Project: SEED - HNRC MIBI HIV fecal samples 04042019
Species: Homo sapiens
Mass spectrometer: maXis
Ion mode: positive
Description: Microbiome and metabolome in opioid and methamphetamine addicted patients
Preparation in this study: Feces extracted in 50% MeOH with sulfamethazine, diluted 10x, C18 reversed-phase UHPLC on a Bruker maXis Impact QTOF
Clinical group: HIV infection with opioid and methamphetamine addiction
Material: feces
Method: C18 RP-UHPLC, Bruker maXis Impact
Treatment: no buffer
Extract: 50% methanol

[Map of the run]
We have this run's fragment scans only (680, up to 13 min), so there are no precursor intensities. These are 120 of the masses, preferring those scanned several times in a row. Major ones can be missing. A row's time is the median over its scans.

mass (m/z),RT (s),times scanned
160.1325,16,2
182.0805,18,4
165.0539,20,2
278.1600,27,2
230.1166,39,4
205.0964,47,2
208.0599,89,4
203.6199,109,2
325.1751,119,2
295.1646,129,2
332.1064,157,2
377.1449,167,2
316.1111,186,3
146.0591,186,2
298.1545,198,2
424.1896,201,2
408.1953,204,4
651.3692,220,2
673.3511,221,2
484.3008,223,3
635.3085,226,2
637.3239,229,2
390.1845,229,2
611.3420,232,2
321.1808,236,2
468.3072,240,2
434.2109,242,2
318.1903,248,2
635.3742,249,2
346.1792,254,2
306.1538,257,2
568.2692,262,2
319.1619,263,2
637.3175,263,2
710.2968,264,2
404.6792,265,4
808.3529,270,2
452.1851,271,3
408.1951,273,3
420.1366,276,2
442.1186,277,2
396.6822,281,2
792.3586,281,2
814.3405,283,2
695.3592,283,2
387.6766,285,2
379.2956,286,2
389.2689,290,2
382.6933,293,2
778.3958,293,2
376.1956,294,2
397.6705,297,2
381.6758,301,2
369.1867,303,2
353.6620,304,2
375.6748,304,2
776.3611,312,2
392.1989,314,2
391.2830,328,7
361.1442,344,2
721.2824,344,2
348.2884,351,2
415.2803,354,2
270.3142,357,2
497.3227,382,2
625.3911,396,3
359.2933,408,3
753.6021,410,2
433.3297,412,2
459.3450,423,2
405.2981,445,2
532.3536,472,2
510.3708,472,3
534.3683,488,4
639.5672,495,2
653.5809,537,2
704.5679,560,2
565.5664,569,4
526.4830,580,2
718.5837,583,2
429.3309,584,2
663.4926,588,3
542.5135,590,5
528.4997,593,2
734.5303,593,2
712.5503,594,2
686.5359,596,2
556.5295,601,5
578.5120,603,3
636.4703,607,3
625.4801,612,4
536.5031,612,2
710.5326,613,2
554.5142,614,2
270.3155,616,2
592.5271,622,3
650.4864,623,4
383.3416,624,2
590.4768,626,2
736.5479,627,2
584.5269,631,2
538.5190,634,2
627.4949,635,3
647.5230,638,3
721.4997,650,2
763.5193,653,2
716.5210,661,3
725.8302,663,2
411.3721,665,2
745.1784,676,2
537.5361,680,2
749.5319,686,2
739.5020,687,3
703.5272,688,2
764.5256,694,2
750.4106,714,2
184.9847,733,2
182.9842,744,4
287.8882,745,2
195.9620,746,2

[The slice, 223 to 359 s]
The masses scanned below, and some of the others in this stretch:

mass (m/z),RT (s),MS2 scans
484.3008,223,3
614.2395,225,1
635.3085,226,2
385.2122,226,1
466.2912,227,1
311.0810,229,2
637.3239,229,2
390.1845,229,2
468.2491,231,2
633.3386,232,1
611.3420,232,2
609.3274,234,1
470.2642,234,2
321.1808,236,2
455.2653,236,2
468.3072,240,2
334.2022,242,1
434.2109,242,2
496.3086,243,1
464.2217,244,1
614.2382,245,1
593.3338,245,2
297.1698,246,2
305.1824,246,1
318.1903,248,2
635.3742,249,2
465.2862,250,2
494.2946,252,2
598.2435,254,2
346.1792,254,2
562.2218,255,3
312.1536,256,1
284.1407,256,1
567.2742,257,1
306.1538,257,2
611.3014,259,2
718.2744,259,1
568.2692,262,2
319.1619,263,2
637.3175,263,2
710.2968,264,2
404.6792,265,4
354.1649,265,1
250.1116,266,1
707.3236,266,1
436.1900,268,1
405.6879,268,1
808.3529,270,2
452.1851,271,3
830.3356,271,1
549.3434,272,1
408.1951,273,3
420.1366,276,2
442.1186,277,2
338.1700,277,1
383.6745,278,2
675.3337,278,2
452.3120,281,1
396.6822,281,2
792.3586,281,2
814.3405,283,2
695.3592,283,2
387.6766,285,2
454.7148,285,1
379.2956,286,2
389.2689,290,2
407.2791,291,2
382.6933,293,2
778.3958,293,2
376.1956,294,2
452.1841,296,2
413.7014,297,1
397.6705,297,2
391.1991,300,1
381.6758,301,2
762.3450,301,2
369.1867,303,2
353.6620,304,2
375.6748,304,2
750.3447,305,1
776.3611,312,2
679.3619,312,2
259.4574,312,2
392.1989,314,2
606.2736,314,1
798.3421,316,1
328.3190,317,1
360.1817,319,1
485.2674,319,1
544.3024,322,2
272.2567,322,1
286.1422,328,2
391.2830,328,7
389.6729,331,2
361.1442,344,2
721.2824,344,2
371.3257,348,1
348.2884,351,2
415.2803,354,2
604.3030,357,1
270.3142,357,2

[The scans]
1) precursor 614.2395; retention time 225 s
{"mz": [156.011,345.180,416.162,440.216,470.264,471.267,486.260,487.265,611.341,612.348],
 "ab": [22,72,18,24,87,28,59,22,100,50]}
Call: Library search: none. No confident formula.

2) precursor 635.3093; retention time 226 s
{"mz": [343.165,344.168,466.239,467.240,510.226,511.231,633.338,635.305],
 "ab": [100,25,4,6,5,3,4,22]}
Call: Ion formula probably C34H43N4O8+. This scan alone may not settle the call.
Peaks: 510.226: C32H32NO5+; 635.305: precursor

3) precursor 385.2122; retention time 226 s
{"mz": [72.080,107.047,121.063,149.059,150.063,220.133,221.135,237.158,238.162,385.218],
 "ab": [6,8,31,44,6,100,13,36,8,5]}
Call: Ion formula C22H29N2O4+; adduct and structure open.
Peaks: 72.080: C4H10N+; 107.047: C7H7O+; 121.063: C8H9O+; 149.059: C9H9O2+; 220.133: C13H18NO2+; 237.158: C13H21N2O2+

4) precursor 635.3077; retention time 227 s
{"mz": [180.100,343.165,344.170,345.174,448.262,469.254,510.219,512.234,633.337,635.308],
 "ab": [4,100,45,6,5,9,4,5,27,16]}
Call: Ion formula probably C34H43N4O8+.
Peaks: 180.100: C10H14NO2+; 510.219: C27H32N3O7+; 512.234: C27H34N3O7+; 635.308: precursor

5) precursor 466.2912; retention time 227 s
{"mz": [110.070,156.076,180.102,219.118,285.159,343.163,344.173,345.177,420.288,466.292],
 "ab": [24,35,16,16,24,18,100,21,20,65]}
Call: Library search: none. No confident formula. Losses from the precursor: CH2O2 to 420.288.

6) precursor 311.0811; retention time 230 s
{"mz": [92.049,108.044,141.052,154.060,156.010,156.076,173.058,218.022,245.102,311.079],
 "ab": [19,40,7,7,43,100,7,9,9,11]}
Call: [M+H]+ of C12H14N4O4S, probably Sulfadimethoxine, COc1cc(NS(=O)(=O)c2ccc(N)cc2)nc(OC)n1. Class: Benzene and substituted derivatives.
Peaks: 92.049: C6H6N+ (*c1ccc(N)cc1); 108.044: C6H6NO+; 154.060: C6H8N3O2+ (*Nc1cc(OC)nc(OC)n1); 156.010: C6H6NO2S+ (*S(=O)(=O)c1ccc(N)cc1); 156.076: C6H10N3O2+ (*Nc1cc(OC)nc(OC)n1); 218.022: C6H8N3O4S+ (*S(=O)(=O)Nc1cc(OC)nc(OC)n1); 245.102: C12H13N4O2+ (loss of H2O2S); 311.079: precursor
Chance of each structure for C12H14N4O4S [M+H]+: Sulfadimethoxine, COc1cc(NS(=O)(=O)c2ccc(N)cc2)nc(OC)n1 0.79; sulphamoprine, COc1cc(OC)nc(NS(=O)(=O)c2ccc(N)cc2)n1 0.09; Sulfadoxine, COc1ncnc(NS(=O)(=O)c2ccc(N)cc2)c1OC 0.05; not listed 0.07

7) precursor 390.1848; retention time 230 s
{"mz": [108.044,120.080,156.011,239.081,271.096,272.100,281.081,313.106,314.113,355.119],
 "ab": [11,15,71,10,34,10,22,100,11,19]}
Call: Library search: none. No confident formula.

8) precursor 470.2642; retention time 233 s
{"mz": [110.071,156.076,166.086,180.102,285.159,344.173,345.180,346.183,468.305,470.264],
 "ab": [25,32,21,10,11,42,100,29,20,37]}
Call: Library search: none. Candidate ion formulas, none certain: C26H36N3O5+, score 0.18.

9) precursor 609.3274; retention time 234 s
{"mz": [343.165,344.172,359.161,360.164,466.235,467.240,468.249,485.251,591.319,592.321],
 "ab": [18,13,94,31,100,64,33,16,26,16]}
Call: Likely formula C33H44N4O7 ([M+H]+, ion C33H45N4O7+).
Peaks: 344.172: C22H22N3O+; 467.240: C28H35O6+; 485.251: C28H37O7+; 591.319: C33H43N4O6+ (loss of H2O)

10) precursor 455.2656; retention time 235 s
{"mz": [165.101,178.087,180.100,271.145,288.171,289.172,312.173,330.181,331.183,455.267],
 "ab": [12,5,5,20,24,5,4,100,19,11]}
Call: Ion formula C25H35N4O4+; adduct and structure open.
Peaks: 165.101: C9H13N2O+; 180.100: C10H14NO2+; 271.145: C16H19N2O2+; 312.173: C23H22N+; 455.267: precursor

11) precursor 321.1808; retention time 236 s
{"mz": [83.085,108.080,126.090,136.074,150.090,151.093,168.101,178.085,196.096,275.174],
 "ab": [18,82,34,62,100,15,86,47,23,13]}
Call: Ion formula probably C17H25N2O4+. This ion alone may not settle the call.
Peaks: 83.085: C6H11+; 108.080: C7H10N+; 126.090: C7H12NO+; 136.074: C8H10NO+; 150.090: C9H12NO+; 168.101: C9H14NO2+; 178.085: C10H12NO2+; 196.096: C10H14NO3+; 275.174: C16H23N2O2+ (loss of CH2O2)

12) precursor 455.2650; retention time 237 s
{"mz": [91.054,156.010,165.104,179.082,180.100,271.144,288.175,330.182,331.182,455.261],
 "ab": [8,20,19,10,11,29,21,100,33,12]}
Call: Ion formula probably C25H35N4O4+. This scan alone may not settle the call.
Peaks: 91.054: C7H7+; 271.144: C16H19N2O2+; 288.175: C21H22N+; 455.261: precursor

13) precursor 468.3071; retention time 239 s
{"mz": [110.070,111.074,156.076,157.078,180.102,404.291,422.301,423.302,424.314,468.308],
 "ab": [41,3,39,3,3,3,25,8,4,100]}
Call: Likely formula C24H41N3O6 ([M+H]+, ion C24H42N3O6+).
Peaks: 110.070: C5H8N3+; 156.076: C6H10N3O2+; 180.102: C10H14NO2+; 404.291: C23H38N3O3+ (loss of CH2O2 + H2O); 422.301: C23H40N3O4+ (loss of CH2O2); 424.314: C23H42N3O4+ (loss of CO2); 468.308: precursor

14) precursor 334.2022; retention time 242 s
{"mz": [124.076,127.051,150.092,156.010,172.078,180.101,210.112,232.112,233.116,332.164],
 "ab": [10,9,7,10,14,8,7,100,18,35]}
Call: Ion formula probably C19H28NO4+. This scan alone may not settle the call.
Peaks: 124.076: C7H10NO+; 180.101: C10H14NO2+; 210.112: C11H16NO3+; 232.112: C17H14N+

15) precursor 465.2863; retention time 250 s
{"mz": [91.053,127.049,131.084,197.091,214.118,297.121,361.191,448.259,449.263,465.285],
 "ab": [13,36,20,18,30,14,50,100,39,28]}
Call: Ion formula C27H37N4O3+; adduct and structure open.
Peaks: 91.053: C7H7+; 127.049: C5H7N2O2+; 131.084: C10H11+; 197.091: C9H13N2O3+; 214.118: C9H16N3O3+; 297.121: C17H17N2O3+; 361.191: C23H25N2O2+; 448.259: C27H34N3O3+ (loss of NH3); 465.285: precursor

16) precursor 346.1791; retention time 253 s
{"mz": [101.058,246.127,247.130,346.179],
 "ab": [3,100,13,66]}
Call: Ion formula probably C23H24NO2+.
Peaks: 246.127: C18H16N+; 346.179: precursor

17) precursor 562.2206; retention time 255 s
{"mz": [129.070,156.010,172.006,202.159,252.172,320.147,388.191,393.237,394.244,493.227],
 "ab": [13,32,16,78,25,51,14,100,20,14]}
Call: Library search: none. No confident formula. Fragments with one fitting formula: 129.070 C10H9+.

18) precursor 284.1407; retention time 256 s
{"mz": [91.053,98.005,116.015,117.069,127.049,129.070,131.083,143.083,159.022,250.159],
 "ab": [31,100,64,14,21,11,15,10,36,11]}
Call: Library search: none. No confident formula. Fragments with one fitting formula: 129.070 C10H9+, 117.069 C9H9+.

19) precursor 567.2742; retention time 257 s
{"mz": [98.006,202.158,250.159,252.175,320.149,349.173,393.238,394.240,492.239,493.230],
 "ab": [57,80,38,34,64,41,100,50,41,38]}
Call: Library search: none. Candidate ion formulas, none certain: C25H47N2O8S2+, score 0.08. Losses from the precursor: C2H5NO2 to 492.239.

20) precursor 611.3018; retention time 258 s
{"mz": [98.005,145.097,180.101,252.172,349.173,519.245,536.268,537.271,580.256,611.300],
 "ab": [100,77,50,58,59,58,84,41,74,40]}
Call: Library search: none. No confident formula. Losses from the precursor: CH5N to 580.256, C2H5NO2 to 536.268.

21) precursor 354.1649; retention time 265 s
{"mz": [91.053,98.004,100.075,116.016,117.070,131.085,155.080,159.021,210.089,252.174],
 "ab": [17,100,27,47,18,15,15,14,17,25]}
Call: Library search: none. No confident formula. Fragments with one fitting formula: 131.085 C10H11+, 117.070 C9H9+.

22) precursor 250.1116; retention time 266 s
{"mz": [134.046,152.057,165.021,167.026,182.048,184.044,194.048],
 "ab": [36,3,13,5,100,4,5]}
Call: Likely formula C11H15N5S ([M+H]+, ion C11H16N5S+).
Peaks: 134.046: C5H4N5+; 165.021: C6H5N4S+ (loss of C5H11N); 182.048: C6H8N5S+ (loss of C5H8); 194.048: C7H8N5S+ (loss of C4H8)
Chance of each structure for C11H15N5S [M+H]+: N-(3-methylbut-2-enyl)-2-methylsulfanyl-7H-purin-6-amine, CSc1nc(NCC=C(C)C)c2[nH]cnc2n1 0.34; not listed 0.66

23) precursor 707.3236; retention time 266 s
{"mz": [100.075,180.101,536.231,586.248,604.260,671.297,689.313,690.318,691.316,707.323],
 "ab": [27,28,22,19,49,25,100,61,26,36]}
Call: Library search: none. No confident formula. Losses from the precursor: H2O to 689.313, 2 H2O to 671.297.

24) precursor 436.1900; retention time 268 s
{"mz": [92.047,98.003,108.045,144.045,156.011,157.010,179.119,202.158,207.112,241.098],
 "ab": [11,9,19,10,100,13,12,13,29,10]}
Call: [M+H]+ of C21H29N3O5S; best candidate, uncertain: CC(C)CN(CC(O)C(Cc1ccccc1)NC(=O)O)S(=O)(=O)c1ccc(N)cc1. This scan alone may not settle the call.
Peaks: 108.045: C6H6NO+; 144.045: C9H6NO+; 156.011: C6H6NO2S+; 179.119: C7H19N2OS+; 202.158: C14H20N+; 207.112: C11H15N2O2+
Chance of each structure for C21H29N3O5S [M+H]+: CC(C)CN(CC(O)C(Cc1ccccc1)NC(=O)O)S(=O)(=O)c1ccc(N)cc1 0.68; not listed 0.32

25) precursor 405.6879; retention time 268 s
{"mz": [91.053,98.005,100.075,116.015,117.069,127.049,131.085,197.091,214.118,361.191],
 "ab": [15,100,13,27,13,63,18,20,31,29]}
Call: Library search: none. No confident formula. Fragments with one fitting formula: 131.085 C10H11+, 117.069 C9H9+.

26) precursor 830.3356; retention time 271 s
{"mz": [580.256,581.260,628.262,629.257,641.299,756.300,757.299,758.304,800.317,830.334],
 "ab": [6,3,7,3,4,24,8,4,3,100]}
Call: Likely formula C40H53N7O7S2 ([M+Na]+, ion C40H53N7NaO7S2+). This ion alone may not settle the call.
Peaks: 757.299: C39H50N4NaO6S2+ (loss of CH3N3O); 800.317: C39H51N7NaO6S2+ (loss of CH2O); 830.334: precursor

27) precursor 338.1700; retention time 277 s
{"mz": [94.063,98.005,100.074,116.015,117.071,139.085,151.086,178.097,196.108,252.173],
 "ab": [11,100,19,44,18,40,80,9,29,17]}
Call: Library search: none. No confident formula.

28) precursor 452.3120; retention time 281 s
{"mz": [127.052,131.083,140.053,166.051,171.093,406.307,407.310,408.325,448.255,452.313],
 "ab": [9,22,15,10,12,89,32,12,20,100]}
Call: Likely formula C24H41N3O5 ([M+H]+, ion C24H42N3O5+). This scan alone may not settle the call.
Peaks: 127.052: C10H7+; 131.083: C10H11+; 140.053: C3H10NO5+; 406.307: C23H40N3O3+ (loss of CH2O2); 452.313: precursor
Chance of each structure for C24H41N3O5 [M+H]+: O=C(O)CCCCCCCCCCCCCCCCC(=O)NC(Cc1cnc[nH]1)C(=O)O (in silico) 0.13; not listed 0.87

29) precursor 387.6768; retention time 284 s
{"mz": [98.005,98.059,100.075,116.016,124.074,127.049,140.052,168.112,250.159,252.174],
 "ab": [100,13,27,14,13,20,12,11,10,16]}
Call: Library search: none. No confident formula.

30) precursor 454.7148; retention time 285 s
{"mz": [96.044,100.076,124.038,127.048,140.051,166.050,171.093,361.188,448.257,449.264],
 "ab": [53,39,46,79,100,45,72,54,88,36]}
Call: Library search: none. No confident formula. Fragments with one fitting formula: 100.076 C5H10NO+.

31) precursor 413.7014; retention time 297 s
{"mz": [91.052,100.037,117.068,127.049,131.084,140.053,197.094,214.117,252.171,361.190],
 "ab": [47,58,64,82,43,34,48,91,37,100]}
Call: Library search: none. No confident formula.

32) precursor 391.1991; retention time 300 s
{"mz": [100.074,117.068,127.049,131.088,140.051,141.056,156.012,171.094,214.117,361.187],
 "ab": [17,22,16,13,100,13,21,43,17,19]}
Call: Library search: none. No confident formula. Losses from the precursor: CH2O to 361.187.

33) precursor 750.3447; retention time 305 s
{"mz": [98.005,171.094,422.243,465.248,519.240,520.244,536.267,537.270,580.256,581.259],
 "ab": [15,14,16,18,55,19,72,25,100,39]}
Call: Likely formula C38H51N7O5S2 ([M+H]+, ion C38H52N7O5S2+). Class: Carboxylic acids and derivatives.
Peaks: 98.005: C4H4NS+; 171.094: C8H15N2S+
Chance of each structure for C38H51N7O5S2 [M+H]+: CC(C)c1nc(CN(C)C(=O)NC(CCNCCO)C(=O)NC(CCC(Cc2ccccc2)NC(=O)OCc2cncs2)Cc2ccccc2)cs1 0.47; not listed 0.53

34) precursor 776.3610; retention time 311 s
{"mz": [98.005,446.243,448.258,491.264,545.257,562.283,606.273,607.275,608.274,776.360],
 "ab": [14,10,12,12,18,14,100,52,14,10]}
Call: C40H53N7O5S2, seen as [M+H]+; assigned to Cobicistat, CC(C)c1nc(CN(C)C(=O)NC(CCN2CCOCC2)C(=O)NC(CCC(Cc2ccccc2)NC(=O)OCc2cncs2)Cc2ccccc2)cs1.
Peaks: 98.005: C4H4NS+ (*Cc1cncs1); 776.360: precursor
Chance of each structure for C40H53N7O5S2 [M+H]+: Cobicistat, CC(C)c1nc(CN(C)C(=O)NC(CCN2CCOCC2)C(=O)NC(CCC(Cc2ccccc2)NC(=O)OCc2cncs2)Cc2ccccc2)cs1 0.93; not listed 0.07

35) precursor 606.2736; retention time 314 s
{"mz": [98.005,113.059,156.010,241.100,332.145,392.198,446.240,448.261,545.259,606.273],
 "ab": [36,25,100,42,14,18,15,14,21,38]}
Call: Ion formula probably C32H40N5O5S+.
Peaks: 98.005: C4H4NS+; 113.059: C6H9O2+; 156.010: C6H6NO2S+; 606.273: precursor

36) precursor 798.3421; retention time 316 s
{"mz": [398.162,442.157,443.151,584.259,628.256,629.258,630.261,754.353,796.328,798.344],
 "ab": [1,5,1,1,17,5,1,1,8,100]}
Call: Appears at about the same time as scan 34, and together they fit one molecule, C40H53N7O5S2, as [M+H]+ there and [M+Na]+ here. C40H53N7O5S2, seen as [M+Na]+; assigned to Cobicistat, CC(C)c1nc(CN(C)C(=O)NC(CCN2CCOCC2)C(=O)NC(CCC(Cc2ccccc2)NC(=O)OCc2cncs2)Cc2ccccc2)cs1.
Peaks: 754.353: C39H53N7NaO3S2+ (loss of CO2); 798.344: precursor
Chance of each structure for C40H53N7O5S2 [M+Na]+: Cobicistat, CC(C)c1nc(CN(C)C(=O)NC(CCN2CCOCC2)C(=O)NC(CCC(Cc2ccccc2)NC(=O)OCc2cncs2)Cc2ccccc2)cs1 0.90; not listed 0.10

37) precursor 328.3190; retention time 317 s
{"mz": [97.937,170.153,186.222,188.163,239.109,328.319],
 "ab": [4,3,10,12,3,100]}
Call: Ion formula C20H42NO2+; adduct and structure open.
Peaks: 170.153: C10H20NO+; 186.222: C12H28N+; 188.163: C10H22NO2+; 328.319: precursor

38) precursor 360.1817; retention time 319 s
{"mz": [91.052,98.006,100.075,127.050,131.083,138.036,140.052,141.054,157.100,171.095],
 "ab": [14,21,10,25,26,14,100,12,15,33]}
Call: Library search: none. No confident formula. Losses from the precursor: C8H13NO5 to 157.100. Fragments with one fitting formula: 157.100 C12H13+.

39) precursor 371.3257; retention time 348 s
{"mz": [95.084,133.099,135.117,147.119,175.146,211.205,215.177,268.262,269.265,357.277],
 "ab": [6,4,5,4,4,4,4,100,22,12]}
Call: Ion formula C21H43N2O3+; adduct and structure open.
Peaks: 95.084: C7H11+; 135.117: C10H15+; 175.146: C13H19+; 211.205: C14H27O+; 268.262: C17H34NO+

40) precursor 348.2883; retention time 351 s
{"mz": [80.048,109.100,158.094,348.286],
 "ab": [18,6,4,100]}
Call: Ion formula C22H38NO2+; adduct and structure open.
Peaks: 80.048: C5H6N+; 109.100: C8H13+; 158.094: C11H12N+; 348.286: precursor

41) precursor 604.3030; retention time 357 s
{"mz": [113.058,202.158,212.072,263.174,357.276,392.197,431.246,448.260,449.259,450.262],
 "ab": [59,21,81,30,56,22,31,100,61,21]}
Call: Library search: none. No confident formula.

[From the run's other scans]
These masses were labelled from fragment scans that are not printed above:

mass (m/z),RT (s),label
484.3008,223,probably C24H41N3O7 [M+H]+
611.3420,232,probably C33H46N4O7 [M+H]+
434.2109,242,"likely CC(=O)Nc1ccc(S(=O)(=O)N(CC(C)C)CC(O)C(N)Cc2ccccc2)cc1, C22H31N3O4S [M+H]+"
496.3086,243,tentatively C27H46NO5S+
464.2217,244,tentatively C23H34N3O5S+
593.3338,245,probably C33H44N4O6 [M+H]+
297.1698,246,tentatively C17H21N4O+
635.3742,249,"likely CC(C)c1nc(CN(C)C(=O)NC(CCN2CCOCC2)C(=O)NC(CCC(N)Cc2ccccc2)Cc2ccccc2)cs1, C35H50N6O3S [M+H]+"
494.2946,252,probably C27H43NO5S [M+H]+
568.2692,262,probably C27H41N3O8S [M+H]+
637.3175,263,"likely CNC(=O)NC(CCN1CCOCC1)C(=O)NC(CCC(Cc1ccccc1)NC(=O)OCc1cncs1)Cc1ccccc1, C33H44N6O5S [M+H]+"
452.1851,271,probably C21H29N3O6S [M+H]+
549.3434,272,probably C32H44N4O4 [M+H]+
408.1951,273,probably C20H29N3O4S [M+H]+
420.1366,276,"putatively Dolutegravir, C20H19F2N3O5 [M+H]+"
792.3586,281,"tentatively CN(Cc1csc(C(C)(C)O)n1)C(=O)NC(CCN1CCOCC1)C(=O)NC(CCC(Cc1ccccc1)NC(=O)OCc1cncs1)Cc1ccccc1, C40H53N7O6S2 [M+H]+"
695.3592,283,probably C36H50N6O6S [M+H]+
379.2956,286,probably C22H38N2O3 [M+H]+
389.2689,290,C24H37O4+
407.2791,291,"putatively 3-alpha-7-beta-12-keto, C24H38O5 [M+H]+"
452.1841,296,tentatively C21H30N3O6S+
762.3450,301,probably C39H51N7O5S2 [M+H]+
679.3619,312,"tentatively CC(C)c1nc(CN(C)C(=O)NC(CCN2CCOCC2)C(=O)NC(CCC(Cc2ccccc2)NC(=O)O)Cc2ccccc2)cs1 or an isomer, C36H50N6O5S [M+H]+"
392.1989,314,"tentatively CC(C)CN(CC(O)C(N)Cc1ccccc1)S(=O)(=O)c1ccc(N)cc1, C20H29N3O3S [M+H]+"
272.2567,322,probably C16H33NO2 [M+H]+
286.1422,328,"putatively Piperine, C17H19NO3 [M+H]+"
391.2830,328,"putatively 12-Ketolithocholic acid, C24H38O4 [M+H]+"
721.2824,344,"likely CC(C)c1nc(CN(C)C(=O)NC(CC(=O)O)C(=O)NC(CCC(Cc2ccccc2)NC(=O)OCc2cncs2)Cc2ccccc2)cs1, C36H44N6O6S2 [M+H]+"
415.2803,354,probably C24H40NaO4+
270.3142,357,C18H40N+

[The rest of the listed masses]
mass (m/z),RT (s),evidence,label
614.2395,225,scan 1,unlabelled
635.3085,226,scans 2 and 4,tentatively C34H43N4O8+
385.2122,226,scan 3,C22H29N2O4+
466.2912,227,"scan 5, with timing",probably [M+H-H2O]+ of the molecule that gives 484.3008 (C24H41N3O7)
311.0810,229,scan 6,"likely Sulfadimethoxine, C12H14N4O4S [M+H]+, often an added standard"
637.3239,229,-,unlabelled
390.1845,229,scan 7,unlabelled
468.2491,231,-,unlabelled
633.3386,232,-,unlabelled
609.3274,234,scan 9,probably C33H44N4O7 [M+H]+
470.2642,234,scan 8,unlabelled
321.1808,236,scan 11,tentatively C17H25N2O4+
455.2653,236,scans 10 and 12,C25H35N4O4+
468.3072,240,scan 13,probably C24H41N3O6 [M+H]+
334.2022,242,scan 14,tentatively C19H28NO4+
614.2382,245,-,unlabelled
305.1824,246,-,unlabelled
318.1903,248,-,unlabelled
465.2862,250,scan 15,C27H37N4O3+
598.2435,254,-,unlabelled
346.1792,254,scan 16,tentatively C23H24NO2+
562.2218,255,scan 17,unlabelled
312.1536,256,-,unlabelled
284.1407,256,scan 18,unlabelled
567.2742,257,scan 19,unlabelled
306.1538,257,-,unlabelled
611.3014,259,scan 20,unlabelled
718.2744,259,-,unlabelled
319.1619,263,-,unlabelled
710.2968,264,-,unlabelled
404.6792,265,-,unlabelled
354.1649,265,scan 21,unlabelled
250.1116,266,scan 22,probably C11H15N5S [M+H]+
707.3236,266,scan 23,unlabelled
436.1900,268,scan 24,"tentatively CC(C)CN(CC(O)C(Cc1ccccc1)NC(=O)O)S(=O)(=O)c1ccc(N)cc1, C21H29N3O5S [M+H]+"
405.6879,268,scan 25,unlabelled
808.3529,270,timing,probably [M+H]+ of the molecule that gives 830.3356 (C40H53N7O7S2)
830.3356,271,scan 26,probably C40H53N7O7S2 [M+Na]+
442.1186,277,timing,probably [M+Na]+ of the molecule that gives 420.1366 (putatively Dolutegravir)
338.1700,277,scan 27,unlabelled
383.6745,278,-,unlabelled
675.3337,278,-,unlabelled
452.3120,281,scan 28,probably C24H41N3O5 [M+H]+
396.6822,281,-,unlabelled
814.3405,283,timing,probably [M+Na]+ of the molecule that gives 792.3586 (C40H53N7O6S2)
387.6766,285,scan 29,unlabelled
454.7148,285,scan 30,unlabelled
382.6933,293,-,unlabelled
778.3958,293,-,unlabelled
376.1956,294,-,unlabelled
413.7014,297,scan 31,unlabelled
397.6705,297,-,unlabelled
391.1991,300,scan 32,unlabelled
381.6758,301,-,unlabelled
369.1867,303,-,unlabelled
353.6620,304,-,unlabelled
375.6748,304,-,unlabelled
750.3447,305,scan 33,probably C38H51N7O5S2 [M+H]+
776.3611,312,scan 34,"Cobicistat, C40H53N7O5S2 [M+H]+"
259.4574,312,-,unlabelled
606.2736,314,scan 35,tentatively C32H40N5O5S+
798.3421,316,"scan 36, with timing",probably [M+Na]+ of the molecule that gives 776.3611 (Cobicistat)
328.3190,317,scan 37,C20H42NO2+
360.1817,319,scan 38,unlabelled
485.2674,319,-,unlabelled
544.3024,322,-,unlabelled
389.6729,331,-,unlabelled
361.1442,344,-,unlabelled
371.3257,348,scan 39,C21H43N2O3+
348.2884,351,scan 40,C22H38NO2+
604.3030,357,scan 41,unlabelled

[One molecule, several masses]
- At 223 s, 2 masses probably come from one molecule, C24H41N3O7: 484.3008 [M+H]+ and 466.2912 [M+H-H2O]+.
- At 271 s, 2 masses probably come from one molecule, C40H53N7O7S2: 830.3356 [M+Na]+ and 808.3529 [M+H]+.
- At 276 s, 2 masses probably come from one molecule, putatively Dolutegravir (C20H19F2N3O5): 420.1366 [M+H]+ and 442.1186 [M+Na]+.
- At 281 s, 2 masses probably come from one molecule, tentatively CN(Cc1csc(C(C)(C)O)n1)C(=O)NC(CCN1CCOCC1)C(=O)NC(CCC(Cc1ccccc1)NC(=O)OCc1cncs1)Cc1ccccc1 (C40H53N7O6S2): 792.3586 [M+H]+ and 814.3405 [M+Na]+.
- At 312 s, 2 masses probably come from one molecule, Cobicistat (C40H53N7O5S2): 776.3611 [M+H]+ and 798.3421 [M+Na]+.